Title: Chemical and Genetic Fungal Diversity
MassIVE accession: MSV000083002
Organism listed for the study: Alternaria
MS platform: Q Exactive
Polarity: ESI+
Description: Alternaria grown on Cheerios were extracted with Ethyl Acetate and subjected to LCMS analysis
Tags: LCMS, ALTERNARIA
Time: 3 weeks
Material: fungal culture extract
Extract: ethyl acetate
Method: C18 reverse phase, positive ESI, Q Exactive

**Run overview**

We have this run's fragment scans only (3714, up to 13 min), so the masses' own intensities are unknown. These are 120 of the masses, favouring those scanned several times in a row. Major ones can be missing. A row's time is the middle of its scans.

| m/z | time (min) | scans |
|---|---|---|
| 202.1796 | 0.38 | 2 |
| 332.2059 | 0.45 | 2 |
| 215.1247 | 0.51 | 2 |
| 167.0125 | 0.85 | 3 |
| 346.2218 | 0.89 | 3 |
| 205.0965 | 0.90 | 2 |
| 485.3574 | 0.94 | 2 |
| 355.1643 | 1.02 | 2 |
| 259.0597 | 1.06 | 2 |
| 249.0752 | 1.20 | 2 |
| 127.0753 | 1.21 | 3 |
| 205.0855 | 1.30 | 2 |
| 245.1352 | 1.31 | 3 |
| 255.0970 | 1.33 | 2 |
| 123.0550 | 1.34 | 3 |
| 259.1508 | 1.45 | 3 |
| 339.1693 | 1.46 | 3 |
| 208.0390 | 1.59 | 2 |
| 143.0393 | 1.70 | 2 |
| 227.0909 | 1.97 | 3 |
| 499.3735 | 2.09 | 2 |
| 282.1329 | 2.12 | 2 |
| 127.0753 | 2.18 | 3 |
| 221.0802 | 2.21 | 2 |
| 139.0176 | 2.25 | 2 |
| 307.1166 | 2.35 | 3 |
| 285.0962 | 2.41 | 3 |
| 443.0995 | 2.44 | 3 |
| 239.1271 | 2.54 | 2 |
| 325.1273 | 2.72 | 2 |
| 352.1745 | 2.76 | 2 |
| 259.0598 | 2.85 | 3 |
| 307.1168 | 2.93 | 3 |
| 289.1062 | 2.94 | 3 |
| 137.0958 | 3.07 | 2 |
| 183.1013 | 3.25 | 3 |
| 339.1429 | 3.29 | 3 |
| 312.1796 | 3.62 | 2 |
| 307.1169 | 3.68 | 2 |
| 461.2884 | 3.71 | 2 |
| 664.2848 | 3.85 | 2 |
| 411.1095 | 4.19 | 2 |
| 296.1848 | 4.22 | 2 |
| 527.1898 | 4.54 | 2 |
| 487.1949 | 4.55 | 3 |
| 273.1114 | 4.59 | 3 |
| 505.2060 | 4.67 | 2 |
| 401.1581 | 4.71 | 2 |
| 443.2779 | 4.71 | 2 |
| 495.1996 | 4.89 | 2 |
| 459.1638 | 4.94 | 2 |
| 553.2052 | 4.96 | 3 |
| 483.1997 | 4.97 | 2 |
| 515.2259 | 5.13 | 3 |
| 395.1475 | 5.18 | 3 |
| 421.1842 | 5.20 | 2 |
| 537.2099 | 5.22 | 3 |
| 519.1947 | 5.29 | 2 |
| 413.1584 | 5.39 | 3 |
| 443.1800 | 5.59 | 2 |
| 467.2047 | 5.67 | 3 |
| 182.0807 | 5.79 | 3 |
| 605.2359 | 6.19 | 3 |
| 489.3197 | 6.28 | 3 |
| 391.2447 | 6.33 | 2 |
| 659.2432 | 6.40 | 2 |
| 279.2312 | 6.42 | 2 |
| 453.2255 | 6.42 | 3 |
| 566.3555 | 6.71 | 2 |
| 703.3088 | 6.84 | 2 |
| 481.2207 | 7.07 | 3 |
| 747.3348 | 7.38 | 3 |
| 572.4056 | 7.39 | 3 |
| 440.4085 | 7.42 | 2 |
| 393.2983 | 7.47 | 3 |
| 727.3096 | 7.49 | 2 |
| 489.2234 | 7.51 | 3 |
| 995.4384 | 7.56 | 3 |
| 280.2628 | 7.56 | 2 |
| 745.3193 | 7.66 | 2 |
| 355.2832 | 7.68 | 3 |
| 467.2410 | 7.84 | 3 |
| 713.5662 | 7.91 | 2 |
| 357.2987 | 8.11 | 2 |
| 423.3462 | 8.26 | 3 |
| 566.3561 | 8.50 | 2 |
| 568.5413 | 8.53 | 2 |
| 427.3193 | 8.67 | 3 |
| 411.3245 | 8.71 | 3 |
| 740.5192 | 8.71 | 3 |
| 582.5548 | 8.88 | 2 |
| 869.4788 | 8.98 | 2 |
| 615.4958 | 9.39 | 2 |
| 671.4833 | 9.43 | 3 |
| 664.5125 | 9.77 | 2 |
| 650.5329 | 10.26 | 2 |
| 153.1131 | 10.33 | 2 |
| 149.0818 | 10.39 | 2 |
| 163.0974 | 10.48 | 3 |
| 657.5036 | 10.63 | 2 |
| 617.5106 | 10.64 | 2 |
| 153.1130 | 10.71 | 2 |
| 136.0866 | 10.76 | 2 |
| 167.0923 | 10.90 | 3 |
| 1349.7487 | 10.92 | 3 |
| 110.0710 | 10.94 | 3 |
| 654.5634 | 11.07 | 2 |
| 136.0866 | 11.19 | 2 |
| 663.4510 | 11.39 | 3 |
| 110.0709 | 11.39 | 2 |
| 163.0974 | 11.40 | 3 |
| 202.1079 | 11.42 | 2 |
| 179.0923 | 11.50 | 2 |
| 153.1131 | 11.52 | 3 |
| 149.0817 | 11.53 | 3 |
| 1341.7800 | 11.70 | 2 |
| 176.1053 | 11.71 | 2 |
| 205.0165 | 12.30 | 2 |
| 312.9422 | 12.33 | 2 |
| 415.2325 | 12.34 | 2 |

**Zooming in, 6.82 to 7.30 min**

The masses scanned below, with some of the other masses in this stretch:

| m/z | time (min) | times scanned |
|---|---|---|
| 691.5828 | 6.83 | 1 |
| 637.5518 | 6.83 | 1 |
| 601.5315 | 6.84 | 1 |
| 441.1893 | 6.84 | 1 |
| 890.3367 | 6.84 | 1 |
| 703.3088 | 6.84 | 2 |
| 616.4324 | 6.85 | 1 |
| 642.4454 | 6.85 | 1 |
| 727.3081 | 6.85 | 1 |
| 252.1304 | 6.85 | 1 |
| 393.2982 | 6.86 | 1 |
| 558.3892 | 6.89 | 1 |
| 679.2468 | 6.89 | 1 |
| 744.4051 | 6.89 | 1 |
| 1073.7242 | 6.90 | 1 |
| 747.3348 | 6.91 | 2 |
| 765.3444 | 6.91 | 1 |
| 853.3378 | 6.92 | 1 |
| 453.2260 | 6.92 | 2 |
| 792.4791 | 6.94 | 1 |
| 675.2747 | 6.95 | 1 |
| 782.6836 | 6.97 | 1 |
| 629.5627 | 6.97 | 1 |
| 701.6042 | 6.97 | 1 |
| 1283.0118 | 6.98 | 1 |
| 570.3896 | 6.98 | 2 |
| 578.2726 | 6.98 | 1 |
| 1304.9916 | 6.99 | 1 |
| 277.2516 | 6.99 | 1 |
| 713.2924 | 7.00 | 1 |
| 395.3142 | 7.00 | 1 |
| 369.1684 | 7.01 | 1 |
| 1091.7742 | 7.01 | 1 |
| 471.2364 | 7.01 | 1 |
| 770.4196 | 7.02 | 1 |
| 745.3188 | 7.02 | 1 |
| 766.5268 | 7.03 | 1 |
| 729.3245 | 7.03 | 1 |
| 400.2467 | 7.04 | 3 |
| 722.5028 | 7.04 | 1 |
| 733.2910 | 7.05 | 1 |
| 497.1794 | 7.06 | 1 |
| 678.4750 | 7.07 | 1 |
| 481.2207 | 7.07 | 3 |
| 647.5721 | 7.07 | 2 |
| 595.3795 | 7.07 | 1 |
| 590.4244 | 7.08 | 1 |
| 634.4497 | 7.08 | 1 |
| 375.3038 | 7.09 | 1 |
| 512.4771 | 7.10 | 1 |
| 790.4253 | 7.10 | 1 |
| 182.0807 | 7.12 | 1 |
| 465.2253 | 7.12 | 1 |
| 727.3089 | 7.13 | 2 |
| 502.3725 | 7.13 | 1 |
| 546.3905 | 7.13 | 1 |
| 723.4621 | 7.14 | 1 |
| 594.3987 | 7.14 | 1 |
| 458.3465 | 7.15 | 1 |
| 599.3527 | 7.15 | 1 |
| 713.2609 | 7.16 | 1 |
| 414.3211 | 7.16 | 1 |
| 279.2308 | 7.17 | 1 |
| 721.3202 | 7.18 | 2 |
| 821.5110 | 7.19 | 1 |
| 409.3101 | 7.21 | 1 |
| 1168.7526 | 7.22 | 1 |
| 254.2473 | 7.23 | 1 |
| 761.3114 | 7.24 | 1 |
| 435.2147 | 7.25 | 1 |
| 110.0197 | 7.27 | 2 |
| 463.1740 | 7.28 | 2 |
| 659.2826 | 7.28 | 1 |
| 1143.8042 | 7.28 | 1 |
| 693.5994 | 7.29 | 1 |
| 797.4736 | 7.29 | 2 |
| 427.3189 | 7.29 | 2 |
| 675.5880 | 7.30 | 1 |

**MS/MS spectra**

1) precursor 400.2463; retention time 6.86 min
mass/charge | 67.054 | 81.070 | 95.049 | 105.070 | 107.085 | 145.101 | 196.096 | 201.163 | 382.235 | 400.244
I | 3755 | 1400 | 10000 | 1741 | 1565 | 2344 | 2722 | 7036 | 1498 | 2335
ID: Assigned product ions: 201.163 C15H21+, 196.096 C10H14NO3+, 95.049 C6H7O+, 67.054 C5H7+. [M+H]+ of C24H33NO4, probably Altersetin, CC=CC=CC1C=CC2CC(C)CCC2C1(C)C(O)=C1C(=O)NC(C(C)O)C1=O. Class: Pyrrolines.
Ranked candidates for C24H33NO4 [M+H]+:
Altersetin, CC=CC=CC1C=CC2CC(C)CCC2C1(C)C(O)=C1C(=O)NC(C(C)O)C1=O, p=0.77
CC=CC=CC1C=CC2CC(C)CCC2C1(C)C(O)=C1C(=O)C(CO)N(C)C1=O, p=0.10
other, p=0.13

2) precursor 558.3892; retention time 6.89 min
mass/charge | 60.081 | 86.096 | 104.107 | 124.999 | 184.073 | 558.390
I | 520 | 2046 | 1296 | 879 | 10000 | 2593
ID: Fragment formulas: 184.073 C5H15NO4P+, 104.107 C5H14NO+, 86.096 C5H12N+. Likely the lipid LPC 22:2 or its isomer PC O-22:2 (C30H58NO7P, [M+H-H2O]+).

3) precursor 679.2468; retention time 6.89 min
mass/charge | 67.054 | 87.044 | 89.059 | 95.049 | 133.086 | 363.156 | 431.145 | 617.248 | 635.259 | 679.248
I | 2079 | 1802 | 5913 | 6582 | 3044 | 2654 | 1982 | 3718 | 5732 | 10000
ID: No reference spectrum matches. Tentative formulas, best first: C33H44O13P+ 0.34. Precursor loses CO2 to 635.259. Low-mass fragments fit 133.086 C6H13O3+, 95.049 C6H7O+, 89.059 C4H9O2+, 87.044 C4H7O2+, 67.054 C5H7+.

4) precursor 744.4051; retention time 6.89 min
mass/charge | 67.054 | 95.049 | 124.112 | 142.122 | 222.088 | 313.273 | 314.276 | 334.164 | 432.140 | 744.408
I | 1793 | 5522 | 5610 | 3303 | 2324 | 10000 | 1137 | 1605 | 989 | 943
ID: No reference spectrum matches. Tentative formulas, best first: C39H58N3O11+ 0.20. Low-mass fragments fit 142.122 C8H16NO+, 124.112 C8H14N+, 95.049 C6H7O+, 67.054 C5H7+.

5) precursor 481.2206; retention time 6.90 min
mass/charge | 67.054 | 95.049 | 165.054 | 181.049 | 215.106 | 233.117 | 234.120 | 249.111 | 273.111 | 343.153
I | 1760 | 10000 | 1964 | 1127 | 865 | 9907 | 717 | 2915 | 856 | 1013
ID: Composition C28H33O7+; not identified further.
Ranked candidates for C28H32O7 [M+H]+:
CC=CC=CC(=O)C12C(=O)C(C)=C(O)C(C)(O)C1C1C(=C(O)C=CC=CC)C(=O)C2(C)C(=O)C1C (in silico), p=0.08
CC=CC=CC(=O)C12C(=O)C(C)=CC(C)(O)C1C1C(=C(O)C=CC=CC)C(=O)C2(C)C(=O)C1(C)O, p=0.06
other, p=0.86

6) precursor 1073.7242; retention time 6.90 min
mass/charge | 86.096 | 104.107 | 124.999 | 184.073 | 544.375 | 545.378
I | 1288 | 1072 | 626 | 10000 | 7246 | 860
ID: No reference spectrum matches. No formula scored well. Low-mass fragments fit 104.107 C5H14NO+, 86.096 C5H12N+.

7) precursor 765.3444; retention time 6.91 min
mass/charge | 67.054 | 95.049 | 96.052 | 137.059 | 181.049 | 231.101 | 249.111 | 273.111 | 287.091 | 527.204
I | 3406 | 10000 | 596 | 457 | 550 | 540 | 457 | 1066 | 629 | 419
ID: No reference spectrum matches. No formula scored well. Low-mass fragments fit 95.049 C6H7O+, 67.054 C5H7+.

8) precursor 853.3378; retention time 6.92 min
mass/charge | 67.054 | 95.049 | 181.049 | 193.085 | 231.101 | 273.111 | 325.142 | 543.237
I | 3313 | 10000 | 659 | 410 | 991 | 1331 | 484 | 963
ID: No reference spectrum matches. No formula scored well. Low-mass fragments fit 95.049 C6H7O+, 67.054 C5H7+.

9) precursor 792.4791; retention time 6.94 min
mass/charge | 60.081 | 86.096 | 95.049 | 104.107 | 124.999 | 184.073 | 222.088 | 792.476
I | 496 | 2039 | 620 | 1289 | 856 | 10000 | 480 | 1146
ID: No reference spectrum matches. No formula scored well. Low-mass fragments fit 104.107 C5H14NO+, 95.049 C6H7O+, 86.096 C5H12N+.

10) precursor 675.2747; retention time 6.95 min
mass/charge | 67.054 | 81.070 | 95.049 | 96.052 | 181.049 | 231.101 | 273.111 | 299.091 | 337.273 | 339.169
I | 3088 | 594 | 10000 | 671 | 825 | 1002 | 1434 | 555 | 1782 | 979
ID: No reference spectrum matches. Tentative formulas, best first: C36H44NaO11+ 0.18. Low-mass fragments fit 95.049 C6H7O+, 81.070 C6H9+, 67.054 C5H7+.

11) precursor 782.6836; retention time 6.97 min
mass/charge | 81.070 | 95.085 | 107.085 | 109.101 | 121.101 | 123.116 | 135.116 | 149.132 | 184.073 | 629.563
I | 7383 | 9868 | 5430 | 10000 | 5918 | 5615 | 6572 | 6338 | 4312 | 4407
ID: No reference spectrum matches. No formula scored well. Low-mass fragments fit 149.132 C11H17+, 135.116 C10H15+, 109.101 C8H13+, 95.085 C7H11+, 81.070 C6H9+.

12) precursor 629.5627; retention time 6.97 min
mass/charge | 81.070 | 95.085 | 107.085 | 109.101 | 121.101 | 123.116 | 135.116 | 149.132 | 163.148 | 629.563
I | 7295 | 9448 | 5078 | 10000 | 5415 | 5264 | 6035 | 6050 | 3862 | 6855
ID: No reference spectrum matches. Tentative formulas, best first: C45H73O+ 0.83. The first would be C45H72O as [M+H]+. Low-mass fragments fit 149.132 C11H17+, 135.116 C10H15+, 109.101 C8H13+, 95.085 C7H11+, 81.070 C6H9+.

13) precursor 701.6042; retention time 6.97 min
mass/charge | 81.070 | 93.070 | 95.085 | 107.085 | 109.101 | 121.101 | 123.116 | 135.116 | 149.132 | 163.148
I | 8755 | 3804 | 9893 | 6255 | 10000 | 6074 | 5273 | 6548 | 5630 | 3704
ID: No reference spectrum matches. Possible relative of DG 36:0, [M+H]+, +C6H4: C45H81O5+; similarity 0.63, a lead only. Tentative formulas, best first: C45H81O5+ 0.60. The first would be C45H80O5 as [M+H]+. Low-mass fragments fit 135.116 C10H15+, 109.101 C8H13+, 107.085 C8H11+, 95.085 C7H11+, 81.070 C6H9+.

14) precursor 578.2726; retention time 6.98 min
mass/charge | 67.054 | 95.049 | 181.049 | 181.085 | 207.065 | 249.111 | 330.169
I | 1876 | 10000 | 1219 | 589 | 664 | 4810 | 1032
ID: Composition C33H40NO8+; not identified further.

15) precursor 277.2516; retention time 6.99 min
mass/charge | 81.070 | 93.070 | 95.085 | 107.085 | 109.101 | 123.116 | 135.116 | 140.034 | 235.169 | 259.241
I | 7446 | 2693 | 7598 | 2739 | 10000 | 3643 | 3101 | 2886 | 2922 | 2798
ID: Fragment formulas: 109.101 C8H13+, 95.085 C7H11+, 81.070 C6H9+. Composition C19H33O+; not identified further.

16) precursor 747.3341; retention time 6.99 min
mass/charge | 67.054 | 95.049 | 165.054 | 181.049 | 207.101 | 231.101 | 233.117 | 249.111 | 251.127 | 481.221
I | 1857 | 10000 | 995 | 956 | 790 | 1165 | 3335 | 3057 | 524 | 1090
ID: Fragments: 481.221 C28H33O7+, 249.111 C14H17O4+, 233.117 C14H17O3+, 231.101 C14H15O3+, 95.049 C6H7O+, 67.054 C5H7+. Tentative composition C42H51O12+.

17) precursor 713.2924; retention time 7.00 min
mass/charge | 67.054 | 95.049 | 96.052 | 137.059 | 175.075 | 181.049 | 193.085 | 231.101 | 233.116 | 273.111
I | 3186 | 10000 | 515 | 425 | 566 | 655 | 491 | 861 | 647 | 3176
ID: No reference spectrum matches. Tentative formulas, best first: C41H45O11+ 0.44. Low-mass fragments fit 95.049 C6H7O+, 67.054 C5H7+.

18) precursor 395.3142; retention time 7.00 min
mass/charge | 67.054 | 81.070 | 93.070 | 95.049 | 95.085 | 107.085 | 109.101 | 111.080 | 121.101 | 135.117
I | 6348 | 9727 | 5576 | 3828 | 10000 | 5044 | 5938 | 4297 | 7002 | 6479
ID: Fragments: 95.085 C7H11+, 81.070 C6H9+. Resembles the [M+H]+ spectrum of Methyl Deoxycholate (COC(=O)CCC(C)C1CCC2C3CCC4CC(O)CCC4(C)C3CC(O)C12C, m/z 407.3156); the precursor differs by -C. That gives C24H42O4 ([M+H]+). Treat the relationship as a lead only.

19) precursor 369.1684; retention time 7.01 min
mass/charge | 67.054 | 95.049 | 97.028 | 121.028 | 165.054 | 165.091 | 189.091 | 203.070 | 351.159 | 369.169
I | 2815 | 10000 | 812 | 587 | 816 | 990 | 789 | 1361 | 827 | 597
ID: Composition C22H25O5+; not identified further.

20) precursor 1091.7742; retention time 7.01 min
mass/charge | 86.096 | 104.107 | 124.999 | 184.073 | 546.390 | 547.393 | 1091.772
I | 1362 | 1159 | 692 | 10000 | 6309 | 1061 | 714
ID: Tentatively the lipid LPC O-21:3 (C29H56NO6P, [2M+H]+). Another ion of the same compound would help confirm this.

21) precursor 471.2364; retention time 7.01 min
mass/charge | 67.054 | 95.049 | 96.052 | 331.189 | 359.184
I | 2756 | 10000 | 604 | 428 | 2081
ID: Assigned ions: 95.049 C6H7O+, 67.054 C5H7+. Composition C27H35O7+; not identified further.

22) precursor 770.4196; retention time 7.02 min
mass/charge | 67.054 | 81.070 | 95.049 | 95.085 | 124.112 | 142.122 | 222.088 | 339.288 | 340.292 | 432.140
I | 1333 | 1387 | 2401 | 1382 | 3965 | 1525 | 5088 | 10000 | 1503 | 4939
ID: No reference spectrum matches. No formula scored well. Low-mass fragments fit 142.122 C8H16NO+, 124.112 C8H14N+, 95.085 C7H11+, 95.049 C6H7O+, 81.070 C6H9+.

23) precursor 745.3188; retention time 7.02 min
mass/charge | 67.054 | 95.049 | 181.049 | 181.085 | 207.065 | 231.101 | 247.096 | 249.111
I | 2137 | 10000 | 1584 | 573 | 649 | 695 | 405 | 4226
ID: Peaks explained: 249.111 C14H17O4+, 95.049 C6H7O+, 67.054 C5H7+. Composition C42H49O12+; not identified further.

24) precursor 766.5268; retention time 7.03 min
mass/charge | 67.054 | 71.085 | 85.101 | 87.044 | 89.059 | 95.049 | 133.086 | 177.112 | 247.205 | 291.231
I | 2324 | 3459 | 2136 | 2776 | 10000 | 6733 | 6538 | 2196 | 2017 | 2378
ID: Tentatively CCCCCCCCCc1ccc(OCCOCCOCCOCCOCCOCCOCCOCCOCCOCCOCCOCCO)cc1 or a related isomer (C39H72O13, [M+NH4]+). Class: Phenol ethers.
Ranked candidates for C39H72O13 [M+NH4]+:
CCCCCCCCCc1ccc(OCCOCCOCCOCCOCCOCCOCCOCCOCCOCCOCCOCCO)cc1, p=0.34
CCCCCCC(C)(C)c1ccc(OCCOCCOCCOCCOCCOCCOCCOCCOCCOCCOCCOCCO)cc1, p=0.10
CCC(C)CCC(CC)c1ccc(OCCOCCOCCOCCOCCOCCOCCOCCOCCOCCOCCOCCO)cc1, p=0.06
CCCCC(CCCC)c1ccc(OCCOCCOCCOCCOCCOCCOCCOCCOCCOCCOCCOCCO)cc1, p=0.03
other, p=0.47

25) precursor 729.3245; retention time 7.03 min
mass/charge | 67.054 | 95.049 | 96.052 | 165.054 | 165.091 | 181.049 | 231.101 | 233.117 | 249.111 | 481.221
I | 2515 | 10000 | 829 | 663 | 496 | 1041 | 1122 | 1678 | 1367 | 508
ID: Tentative composition C42H49O11+. Another ion of the same compound would help confirm this.

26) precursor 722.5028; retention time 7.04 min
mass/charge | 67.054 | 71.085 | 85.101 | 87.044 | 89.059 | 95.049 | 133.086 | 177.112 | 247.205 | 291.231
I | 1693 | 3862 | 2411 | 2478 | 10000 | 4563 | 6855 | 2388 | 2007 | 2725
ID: Tentatively CCCCCCCCCc1ccc(OCCOCCOCCOCCOCCOCCOCCOCCOCCOCCOCCO)cc1 or a related isomer (C37H68O12, [M+NH4]+). Class: Phenol ethers.
Ranked candidates for C37H68O12 [M+NH4]+:
CCCCCCCCCc1ccc(OCCOCCOCCOCCOCCOCCOCCOCCOCCOCCOCCO)cc1, p=0.37
CCCCCCC(C)(C)c1ccc(OCCOCCOCCOCCOCCOCCOCCOCCOCCOCCOCCO)cc1, p=0.11
CCC(C)CCC(CC)c1ccc(OCCOCCOCCOCCOCCOCCOCCOCCOCCOCCOCCO)cc1, p=0.06
other, p=0.46

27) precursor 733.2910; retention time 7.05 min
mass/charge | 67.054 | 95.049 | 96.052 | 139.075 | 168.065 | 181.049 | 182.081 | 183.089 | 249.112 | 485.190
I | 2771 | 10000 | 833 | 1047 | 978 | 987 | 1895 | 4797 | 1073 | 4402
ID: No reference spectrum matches. No formula scored well. Low-mass fragments fit 168.065 C8H10NO3+, 95.049 C6H7O+, 67.054 C5H7+.

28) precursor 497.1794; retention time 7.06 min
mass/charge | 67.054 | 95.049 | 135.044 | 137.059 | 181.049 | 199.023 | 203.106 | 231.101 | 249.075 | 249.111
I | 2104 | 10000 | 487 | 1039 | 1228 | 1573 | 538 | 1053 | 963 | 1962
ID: Composition C27H29O9+; not identified further.

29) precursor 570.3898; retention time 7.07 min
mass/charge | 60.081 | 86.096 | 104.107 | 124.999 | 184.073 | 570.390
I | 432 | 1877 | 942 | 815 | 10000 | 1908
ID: Tentative composition C31H57NO6P+.

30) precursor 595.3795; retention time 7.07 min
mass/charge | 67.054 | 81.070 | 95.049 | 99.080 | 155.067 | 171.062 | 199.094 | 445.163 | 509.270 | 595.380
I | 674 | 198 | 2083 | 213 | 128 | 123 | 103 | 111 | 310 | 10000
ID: Tentative composition C31H56NaO9+. Another ion of the same compound would help confirm this.

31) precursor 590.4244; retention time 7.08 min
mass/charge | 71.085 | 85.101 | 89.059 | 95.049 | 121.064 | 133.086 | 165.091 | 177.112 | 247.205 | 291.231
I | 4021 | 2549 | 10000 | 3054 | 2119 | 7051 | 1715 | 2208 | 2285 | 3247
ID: Assigned product ions: 291.231 C19H31O2+, 247.205 C17H27O+, 121.064 C8H9O+, 95.049 C6H7O+, 85.101 C6H13+, 71.085 C5H11+. Tentatively CCCCCCCCCc1ccc(OCCOCCOCCOCCOCCOCCOCCOCCO)cc1 or a related isomer (C31H56O9, [M+NH4]+). Class: Phenol ethers.
Ranked candidates for C31H56O9 [M+NH4]+:
CCCCCCCCCc1ccc(OCCOCCOCCOCCOCCOCCOCCOCCO)cc1, p=0.30
CCCCCCC(C)(C)c1ccc(OCCOCCOCCOCCOCCOCCOCCOCCO)cc1, p=0.20
other, p=0.50

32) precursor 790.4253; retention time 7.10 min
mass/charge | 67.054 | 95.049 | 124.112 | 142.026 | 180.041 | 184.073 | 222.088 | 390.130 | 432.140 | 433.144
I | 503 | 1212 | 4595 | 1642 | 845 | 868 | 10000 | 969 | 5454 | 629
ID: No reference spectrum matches. No formula scored well. Low-mass fragments fit 124.112 C8H14N+, 95.049 C6H7O+, 67.054 C5H7+.

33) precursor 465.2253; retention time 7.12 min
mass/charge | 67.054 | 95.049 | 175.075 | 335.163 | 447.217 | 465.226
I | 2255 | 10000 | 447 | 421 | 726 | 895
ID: Composition C28H33O6+; not identified further.

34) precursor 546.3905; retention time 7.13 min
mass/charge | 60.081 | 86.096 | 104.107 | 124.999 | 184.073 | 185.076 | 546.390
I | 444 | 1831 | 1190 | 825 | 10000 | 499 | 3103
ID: C29H57NO6P+; most likely C29H56NO6P as [M+H]+. No structure assigned. Class: Glycerophospholipids. A better scan would help confirm this.

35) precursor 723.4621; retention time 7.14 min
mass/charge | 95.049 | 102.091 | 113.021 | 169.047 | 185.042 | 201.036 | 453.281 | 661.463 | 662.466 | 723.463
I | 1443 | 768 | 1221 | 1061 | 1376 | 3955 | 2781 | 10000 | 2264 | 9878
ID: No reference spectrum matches. No formula scored well. Low-mass fragments fit 102.091 C5H12NO+, 95.049 C6H7O+.

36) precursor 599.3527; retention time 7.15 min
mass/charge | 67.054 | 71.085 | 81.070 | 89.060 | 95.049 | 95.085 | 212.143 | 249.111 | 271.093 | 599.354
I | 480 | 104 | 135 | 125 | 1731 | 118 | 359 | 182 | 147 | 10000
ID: Tentative composition C33H52NaO8+.

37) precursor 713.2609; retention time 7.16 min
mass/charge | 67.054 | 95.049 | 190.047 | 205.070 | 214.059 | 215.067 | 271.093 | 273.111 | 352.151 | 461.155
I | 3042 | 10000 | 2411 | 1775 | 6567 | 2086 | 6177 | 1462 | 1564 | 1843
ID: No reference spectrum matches. No formula scored well. Low-mass fragments fit 95.049 C6H7O+, 67.054 C5H7+.

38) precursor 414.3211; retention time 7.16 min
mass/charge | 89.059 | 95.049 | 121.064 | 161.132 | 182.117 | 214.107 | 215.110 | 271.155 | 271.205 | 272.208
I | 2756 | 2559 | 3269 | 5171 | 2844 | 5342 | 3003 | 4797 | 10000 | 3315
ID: Composition C23H44NO5+; not identified further. A better scan would help confirm this.

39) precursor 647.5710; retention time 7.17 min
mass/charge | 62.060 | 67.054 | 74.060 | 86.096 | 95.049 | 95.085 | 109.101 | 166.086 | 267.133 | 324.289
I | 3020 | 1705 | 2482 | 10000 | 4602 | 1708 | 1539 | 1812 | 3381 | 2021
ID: Composition C40H75N2O4+; not identified further. A better scan would help confirm this.

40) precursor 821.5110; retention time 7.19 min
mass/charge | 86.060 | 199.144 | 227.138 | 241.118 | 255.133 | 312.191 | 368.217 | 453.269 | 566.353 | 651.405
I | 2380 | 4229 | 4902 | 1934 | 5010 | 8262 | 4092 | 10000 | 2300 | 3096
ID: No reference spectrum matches. No formula scored well. Low-mass fragments fit 86.060 C4H8NO+.

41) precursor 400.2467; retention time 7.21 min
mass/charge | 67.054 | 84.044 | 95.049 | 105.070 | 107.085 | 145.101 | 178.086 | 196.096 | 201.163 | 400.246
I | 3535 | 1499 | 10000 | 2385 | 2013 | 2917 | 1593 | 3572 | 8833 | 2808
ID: Peaks explained: 201.163 C15H21+, 196.096 C10H14NO3+, 95.049 C6H7O+, 67.054 C5H7+. [M+H]+ of C24H33NO4, probably Altersetin, CC=CC=CC1C=CC2CC(C)CCC2C1(C)C(O)=C1C(=O)NC(C(C)O)C1=O.
Ranked candidates for C24H33NO4 [M+H]+:
Altersetin, CC=CC=CC1C=CC2CC(C)CCC2C1(C)C(O)=C1C(=O)NC(C(C)O)C1=O, p=0.78
CC=CC=CC1C=CC2CC(C)CCC2C1(C)C(O)=C1C(=O)C(CO)N(C)C1=O, p=0.10
other, p=0.12

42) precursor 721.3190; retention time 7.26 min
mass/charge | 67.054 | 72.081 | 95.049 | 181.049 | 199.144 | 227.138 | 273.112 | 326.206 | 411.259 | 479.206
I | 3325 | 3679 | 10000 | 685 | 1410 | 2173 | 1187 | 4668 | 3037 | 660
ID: Assigned ions: 95.049 C6H7O+, 67.054 C5H7+. Tentative composition C40H49O12+.

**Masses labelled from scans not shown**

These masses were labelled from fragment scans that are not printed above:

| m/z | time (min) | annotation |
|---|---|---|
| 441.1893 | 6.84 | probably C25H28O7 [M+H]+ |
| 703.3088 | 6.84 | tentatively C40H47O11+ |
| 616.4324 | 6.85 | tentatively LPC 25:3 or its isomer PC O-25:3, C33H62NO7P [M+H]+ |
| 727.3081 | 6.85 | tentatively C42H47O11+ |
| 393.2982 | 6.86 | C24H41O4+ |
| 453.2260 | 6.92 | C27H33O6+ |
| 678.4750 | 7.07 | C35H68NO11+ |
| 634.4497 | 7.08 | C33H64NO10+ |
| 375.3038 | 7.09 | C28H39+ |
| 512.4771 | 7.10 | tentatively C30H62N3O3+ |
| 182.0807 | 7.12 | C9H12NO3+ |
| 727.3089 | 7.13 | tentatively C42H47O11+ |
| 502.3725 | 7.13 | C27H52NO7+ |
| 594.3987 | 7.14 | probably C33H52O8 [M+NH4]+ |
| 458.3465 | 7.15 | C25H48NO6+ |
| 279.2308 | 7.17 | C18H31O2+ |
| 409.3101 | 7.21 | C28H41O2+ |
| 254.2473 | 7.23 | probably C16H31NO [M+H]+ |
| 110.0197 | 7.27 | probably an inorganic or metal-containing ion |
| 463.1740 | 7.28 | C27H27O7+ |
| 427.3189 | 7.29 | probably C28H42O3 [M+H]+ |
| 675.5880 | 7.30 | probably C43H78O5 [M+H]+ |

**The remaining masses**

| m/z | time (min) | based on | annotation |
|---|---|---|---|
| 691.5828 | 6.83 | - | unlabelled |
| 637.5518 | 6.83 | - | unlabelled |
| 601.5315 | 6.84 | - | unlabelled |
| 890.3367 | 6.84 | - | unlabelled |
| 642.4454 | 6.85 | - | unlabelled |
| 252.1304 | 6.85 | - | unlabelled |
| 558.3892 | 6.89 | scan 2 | likely LPC 22:2 or its isomer PC O-22:2, C30H58NO7P [M+H-H2O]+ |
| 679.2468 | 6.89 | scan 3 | unlabelled |
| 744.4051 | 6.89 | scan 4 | unlabelled |
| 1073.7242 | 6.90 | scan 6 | unlabelled |
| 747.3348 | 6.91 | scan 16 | tentatively C42H51O12+ |
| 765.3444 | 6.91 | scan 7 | unlabelled |
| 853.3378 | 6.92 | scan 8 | unlabelled |
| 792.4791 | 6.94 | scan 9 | unlabelled |
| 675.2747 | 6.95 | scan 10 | unlabelled |
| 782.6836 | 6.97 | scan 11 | unlabelled |
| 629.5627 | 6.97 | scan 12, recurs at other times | unlabelled (perhaps background, or a peak's tail) |
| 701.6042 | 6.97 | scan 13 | unlabelled |
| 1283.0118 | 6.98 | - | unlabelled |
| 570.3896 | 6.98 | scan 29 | tentatively C31H57NO6P+ |
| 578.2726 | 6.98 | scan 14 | C33H40NO8+ |
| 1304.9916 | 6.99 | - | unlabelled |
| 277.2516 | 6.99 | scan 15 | C19H33O+ |
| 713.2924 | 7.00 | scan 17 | unlabelled |
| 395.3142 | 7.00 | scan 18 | probably C24H42O4 [M+H]+ |
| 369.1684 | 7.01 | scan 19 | C22H25O5+ |
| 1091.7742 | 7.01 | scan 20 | tentatively LPC O-21:3, C29H56NO6P [2M+H]+ |
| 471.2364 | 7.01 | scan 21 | C27H35O7+ |
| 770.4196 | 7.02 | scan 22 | unlabelled |
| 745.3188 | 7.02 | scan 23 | C42H49O12+ |
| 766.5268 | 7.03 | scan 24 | tentatively CCCCCCCCCc1ccc(OCCOCCOCCOCCOCCOCCOCCOCCOCCOCCOCCOCCO)cc1 or an isomer, C39H72O13 [M+NH4]+, usually a lab contaminant |
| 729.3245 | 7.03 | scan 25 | tentatively C42H49O11+ |
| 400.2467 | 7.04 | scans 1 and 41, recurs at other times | likely Altersetin, C24H33NO4 [M+H]+ (perhaps background, or a peak's tail) |
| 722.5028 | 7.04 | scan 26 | tentatively CCCCCCCCCc1ccc(OCCOCCOCCOCCOCCOCCOCCOCCOCCOCCOCCO)cc1 or an isomer, C37H68O12 [M+NH4]+, usually a lab contaminant |
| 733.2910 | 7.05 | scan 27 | unlabelled |
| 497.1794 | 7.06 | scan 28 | C27H29O9+ |
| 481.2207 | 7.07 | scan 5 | C28H33O7+ |
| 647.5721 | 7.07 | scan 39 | probably C40H75N2O4+ |
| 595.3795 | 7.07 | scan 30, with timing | probably [M+Na]+ of the molecule that gives 590.4244 (tentatively CCCCCCCCCc1ccc(OCCOCCOCCOCCOCCOCCOCCOCCO)cc1 or an isomer), usually a lab contaminant |
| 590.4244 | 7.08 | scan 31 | tentatively CCCCCCCCCc1ccc(OCCOCCOCCOCCOCCOCCOCCOCCO)cc1 or an isomer, C31H56O9 [M+NH4]+, usually a lab contaminant |
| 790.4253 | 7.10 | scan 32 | unlabelled |
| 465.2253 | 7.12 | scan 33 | C28H33O6+ |
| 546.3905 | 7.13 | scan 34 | probably C29H56NO6P [M+H]+ |
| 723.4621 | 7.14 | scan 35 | unlabelled |
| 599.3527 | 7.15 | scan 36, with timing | probably [M+Na]+ of the molecule that gives 594.3987 (C33H52O8) |
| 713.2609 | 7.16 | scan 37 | unlabelled |
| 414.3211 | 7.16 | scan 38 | probably C23H44NO5+ |
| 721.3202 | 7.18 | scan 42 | tentatively C40H49O12+ |
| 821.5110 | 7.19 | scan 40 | unlabelled |
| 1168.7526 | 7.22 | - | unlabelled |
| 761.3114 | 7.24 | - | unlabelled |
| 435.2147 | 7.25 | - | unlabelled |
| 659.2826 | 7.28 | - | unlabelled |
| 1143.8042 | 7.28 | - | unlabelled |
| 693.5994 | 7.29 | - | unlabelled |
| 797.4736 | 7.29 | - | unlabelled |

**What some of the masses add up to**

- At 7.08 min, 2 masses probably come from one molecule, tentatively CCCCCCCCCc1ccc(OCCOCCOCCOCCOCCOCCOCCOCCO)cc1 or an isomer (C31H56O9), usually a lab contaminant: 590.4244 [M+NH4]+ and 595.3795 [M+Na]+.
- At 7.14 min, 2 masses probably come from one molecule, C33H52O8: 594.3987 [M+NH4]+ and 599.3527 [M+Na]+.